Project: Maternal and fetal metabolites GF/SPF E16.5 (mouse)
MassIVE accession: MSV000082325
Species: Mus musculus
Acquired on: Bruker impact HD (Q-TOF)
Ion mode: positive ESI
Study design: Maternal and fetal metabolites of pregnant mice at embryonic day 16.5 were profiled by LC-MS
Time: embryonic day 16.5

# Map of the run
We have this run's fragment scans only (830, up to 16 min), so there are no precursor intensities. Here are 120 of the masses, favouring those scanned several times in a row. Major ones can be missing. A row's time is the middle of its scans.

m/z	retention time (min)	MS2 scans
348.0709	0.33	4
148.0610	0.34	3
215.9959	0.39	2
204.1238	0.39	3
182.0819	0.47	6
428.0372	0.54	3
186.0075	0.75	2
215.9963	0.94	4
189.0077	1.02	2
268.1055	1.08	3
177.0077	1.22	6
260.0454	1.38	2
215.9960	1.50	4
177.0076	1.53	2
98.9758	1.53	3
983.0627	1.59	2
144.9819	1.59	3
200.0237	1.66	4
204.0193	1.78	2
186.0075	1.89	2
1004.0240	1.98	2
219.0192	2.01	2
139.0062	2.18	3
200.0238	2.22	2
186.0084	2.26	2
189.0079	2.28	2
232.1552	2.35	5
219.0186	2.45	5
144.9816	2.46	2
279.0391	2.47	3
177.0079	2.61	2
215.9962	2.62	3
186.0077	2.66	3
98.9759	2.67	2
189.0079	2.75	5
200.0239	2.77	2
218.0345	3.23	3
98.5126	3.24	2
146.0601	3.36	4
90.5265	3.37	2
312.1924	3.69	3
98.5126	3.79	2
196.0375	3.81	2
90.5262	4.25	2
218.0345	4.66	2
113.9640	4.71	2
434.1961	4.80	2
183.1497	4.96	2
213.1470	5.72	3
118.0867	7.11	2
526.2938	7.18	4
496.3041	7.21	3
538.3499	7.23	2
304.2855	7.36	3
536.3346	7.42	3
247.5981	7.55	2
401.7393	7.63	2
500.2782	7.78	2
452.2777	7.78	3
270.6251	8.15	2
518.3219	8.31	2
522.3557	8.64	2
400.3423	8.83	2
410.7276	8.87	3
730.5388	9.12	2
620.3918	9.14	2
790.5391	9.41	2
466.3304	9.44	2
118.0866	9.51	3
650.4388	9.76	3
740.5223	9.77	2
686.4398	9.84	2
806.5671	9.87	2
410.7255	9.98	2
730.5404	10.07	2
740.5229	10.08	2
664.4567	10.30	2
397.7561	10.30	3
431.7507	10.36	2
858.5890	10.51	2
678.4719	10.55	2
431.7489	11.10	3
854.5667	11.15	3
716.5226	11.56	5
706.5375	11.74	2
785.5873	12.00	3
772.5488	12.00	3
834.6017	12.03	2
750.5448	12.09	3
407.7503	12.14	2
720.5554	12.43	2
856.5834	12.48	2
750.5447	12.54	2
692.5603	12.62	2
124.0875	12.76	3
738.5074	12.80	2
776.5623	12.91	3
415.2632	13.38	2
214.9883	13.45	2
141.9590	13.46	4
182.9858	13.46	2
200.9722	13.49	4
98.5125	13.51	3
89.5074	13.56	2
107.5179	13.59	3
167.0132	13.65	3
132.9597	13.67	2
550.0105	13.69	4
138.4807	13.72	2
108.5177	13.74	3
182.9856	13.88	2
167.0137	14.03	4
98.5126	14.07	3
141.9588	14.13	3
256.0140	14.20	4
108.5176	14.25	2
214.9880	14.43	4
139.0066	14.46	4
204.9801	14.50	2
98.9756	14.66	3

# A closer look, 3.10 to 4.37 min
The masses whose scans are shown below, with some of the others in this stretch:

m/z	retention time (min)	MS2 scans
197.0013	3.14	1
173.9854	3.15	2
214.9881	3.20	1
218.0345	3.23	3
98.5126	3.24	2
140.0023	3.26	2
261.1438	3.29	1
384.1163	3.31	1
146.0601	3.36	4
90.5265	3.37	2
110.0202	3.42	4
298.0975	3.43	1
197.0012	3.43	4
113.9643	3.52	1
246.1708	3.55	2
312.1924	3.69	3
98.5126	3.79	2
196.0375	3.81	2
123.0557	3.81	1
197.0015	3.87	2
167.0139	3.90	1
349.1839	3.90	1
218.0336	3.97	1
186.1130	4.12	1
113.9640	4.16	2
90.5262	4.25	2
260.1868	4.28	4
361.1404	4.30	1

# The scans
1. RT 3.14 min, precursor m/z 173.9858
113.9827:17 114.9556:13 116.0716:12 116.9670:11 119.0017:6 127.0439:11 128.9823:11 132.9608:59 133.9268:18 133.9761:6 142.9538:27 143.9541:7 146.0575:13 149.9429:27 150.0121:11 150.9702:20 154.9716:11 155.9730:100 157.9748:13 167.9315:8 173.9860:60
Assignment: Reads as inorganic or metal-containing ion. A better scan would help confirm this. (p = 0.58)

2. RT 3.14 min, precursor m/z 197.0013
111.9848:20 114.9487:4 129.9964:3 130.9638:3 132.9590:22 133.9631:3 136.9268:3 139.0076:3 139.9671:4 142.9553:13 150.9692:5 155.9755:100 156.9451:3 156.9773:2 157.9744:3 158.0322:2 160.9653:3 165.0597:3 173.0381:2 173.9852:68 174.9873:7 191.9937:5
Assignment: Reads as inorganic or metal-containing ion. (p = 0.80)

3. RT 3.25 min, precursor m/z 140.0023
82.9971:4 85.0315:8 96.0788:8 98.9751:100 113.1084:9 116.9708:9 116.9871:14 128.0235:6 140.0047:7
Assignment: Reads as inorganic or metal-containing ion. A better scan would help confirm this. (p = 0.77)

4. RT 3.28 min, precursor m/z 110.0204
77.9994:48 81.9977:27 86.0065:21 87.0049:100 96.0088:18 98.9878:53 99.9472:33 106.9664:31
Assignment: Reads as inorganic or metal-containing ion. A better scan would help confirm this. (p = 0.89)

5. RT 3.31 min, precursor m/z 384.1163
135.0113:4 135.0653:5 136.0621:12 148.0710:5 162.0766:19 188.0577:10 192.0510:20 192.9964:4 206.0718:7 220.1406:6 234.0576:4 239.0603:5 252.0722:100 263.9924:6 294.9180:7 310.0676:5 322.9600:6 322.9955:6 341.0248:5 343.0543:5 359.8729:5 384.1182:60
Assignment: Tentative: S-N6-succinyladenosine (C14H17N5O8, [M+H]+), O=C(O)CC(Nc1ncnc2c1ncn2C1OC(CO)C(O)C1O)C(=O)O, or a close isomer.
Peak assignments: 136.0621 = C5H6N5+; 188.0577 = C10H8N2O2+•; 206.0718 = C13H8N3+; 252.0722 = C9H10N5O4+; 384.1182 = C14H18N5O8+ (precursor)

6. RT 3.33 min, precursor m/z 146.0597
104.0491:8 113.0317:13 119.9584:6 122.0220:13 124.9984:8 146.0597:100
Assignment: Ion formula probably C9H8NO+.

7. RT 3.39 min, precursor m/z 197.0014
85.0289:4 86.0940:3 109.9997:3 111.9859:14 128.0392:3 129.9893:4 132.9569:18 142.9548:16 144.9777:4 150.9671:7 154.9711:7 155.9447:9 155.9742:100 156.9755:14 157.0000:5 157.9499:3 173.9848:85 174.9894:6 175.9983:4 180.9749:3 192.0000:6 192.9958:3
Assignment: Reads as inorganic or metal-containing ion. (p = 0.80)

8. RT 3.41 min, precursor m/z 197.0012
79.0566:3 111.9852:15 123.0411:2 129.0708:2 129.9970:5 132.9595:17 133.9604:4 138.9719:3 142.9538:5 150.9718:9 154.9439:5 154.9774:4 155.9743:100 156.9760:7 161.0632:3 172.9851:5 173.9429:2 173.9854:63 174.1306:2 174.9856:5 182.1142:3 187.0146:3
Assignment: Reads as inorganic or metal-containing ion. (p = 0.80)

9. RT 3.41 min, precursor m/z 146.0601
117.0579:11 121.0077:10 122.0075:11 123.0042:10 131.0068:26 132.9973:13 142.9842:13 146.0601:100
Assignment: Ion formula probably C9H8NO+.

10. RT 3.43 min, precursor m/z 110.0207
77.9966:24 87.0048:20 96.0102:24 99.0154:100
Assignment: Reads as inorganic or metal-containing ion. A better scan would help confirm this. (p = 0.84)

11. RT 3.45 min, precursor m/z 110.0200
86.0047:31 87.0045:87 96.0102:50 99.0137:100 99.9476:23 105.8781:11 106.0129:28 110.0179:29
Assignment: Reads as inorganic or metal-containing ion. A better scan would help confirm this. (p = 0.89)

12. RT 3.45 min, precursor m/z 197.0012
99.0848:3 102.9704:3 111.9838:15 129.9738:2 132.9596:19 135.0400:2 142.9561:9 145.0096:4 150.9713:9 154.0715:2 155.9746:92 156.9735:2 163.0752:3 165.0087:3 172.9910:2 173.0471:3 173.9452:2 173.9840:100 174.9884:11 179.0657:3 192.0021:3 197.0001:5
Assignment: Reads as inorganic or metal-containing ion. (p = 0.80)

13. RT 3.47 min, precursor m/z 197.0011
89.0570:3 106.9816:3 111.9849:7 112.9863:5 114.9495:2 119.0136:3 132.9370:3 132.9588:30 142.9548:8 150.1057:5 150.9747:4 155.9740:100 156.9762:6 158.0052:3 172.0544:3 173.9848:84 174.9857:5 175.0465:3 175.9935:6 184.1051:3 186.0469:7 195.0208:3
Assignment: Reads as inorganic or metal-containing ion. (p = 0.80)

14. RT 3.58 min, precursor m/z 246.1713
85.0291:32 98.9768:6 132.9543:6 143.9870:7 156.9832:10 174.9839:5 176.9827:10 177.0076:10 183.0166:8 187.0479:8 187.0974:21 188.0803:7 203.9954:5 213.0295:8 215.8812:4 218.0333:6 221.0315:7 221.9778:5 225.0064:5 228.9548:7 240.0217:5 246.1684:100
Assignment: Ion formula C12H24NO4+; adduct and structure open. A better scan would help confirm this.

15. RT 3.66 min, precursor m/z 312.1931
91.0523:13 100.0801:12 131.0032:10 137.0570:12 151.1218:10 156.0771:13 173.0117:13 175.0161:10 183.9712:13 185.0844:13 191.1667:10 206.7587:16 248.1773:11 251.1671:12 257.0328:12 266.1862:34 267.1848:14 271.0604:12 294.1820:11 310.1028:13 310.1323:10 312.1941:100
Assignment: Precursor loses H2O to 294.1820, CH2O2 to 266.1862, CH2O2 + H2O to 248.1773.

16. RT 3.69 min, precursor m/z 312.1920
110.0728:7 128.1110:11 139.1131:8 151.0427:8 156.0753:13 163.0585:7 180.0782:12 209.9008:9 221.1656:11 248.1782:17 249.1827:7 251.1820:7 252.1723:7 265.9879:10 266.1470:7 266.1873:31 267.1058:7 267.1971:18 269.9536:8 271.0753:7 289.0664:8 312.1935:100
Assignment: Ion formula probably C15H26N3O4+. This spectrum alone may not be enough to confirm it.

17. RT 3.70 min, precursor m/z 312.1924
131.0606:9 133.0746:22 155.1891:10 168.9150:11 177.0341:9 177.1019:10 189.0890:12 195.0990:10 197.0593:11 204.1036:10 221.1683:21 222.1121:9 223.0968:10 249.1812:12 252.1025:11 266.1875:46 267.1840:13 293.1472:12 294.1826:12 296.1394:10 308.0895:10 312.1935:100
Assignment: Precursor loses H2O to 294.1826, CH2O2 to 266.1875.

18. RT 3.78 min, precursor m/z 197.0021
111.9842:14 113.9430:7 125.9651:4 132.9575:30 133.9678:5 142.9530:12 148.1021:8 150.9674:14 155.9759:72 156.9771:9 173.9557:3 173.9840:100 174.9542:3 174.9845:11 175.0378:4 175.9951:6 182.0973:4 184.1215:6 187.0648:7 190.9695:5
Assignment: Reads as inorganic or metal-containing ion. (p = 0.80)

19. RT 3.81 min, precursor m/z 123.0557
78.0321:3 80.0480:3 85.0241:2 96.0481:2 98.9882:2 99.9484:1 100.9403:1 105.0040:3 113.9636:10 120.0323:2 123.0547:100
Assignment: Ion formula probably C6H7N2O+.

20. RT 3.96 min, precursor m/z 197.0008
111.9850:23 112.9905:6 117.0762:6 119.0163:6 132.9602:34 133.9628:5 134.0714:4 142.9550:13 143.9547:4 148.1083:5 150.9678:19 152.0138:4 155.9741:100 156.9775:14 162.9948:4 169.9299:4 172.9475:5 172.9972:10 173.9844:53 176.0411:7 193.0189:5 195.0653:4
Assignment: Reads as inorganic or metal-containing ion. (p = 0.80)

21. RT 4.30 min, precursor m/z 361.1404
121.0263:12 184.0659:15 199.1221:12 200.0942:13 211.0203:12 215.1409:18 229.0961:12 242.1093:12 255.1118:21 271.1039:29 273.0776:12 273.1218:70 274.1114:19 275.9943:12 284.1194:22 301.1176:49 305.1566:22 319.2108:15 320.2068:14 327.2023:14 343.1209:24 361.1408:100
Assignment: Ion formula probably C18H21N2O6+. A better scan would help confirm this.

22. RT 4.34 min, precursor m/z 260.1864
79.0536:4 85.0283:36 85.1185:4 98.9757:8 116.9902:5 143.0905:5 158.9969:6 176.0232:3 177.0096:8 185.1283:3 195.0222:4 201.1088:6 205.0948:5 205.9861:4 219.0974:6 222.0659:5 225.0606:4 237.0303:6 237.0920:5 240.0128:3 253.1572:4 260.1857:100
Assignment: Ion formula C13H26NO4+; adduct and structure open. A better scan would help confirm this.

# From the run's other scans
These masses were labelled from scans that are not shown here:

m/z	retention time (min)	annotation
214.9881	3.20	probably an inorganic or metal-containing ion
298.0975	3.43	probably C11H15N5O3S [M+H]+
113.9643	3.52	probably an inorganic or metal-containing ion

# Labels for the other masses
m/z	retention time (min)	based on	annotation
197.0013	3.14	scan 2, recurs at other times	probably an inorganic or metal-containing ion (perhaps background, or a peak's tail)
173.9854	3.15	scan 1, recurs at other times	probably an inorganic or metal-containing ion (perhaps background, or a peak's tail)
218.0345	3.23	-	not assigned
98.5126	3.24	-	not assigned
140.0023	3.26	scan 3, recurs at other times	probably an inorganic or metal-containing ion (perhaps background, or a peak's tail)
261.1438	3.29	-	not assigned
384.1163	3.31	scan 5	tentatively S-N6-succinyladenosine or an isomer, C14H17N5O8 [M+H]+
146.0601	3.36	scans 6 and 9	tentatively C9H8NO+
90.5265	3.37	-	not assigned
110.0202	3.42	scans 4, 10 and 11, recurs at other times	probably an inorganic or metal-containing ion (perhaps background, or a peak's tail)
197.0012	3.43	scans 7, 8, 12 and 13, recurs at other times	probably an inorganic or metal-containing ion (perhaps background, or a peak's tail)
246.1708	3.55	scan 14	probably C12H24NO4+
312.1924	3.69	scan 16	tentatively C15H26N3O4+
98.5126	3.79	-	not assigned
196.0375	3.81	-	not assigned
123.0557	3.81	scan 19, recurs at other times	tentatively C6H7N2O+ (perhaps background, or a peak's tail)
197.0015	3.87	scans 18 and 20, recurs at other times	probably an inorganic or metal-containing ion (perhaps background, or a peak's tail)
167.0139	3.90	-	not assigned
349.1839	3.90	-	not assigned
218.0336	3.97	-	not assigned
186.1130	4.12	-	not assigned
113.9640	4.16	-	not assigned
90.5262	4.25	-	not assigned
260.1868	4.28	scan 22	probably C13H26NO4+
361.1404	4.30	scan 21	tentatively C18H21N2O6+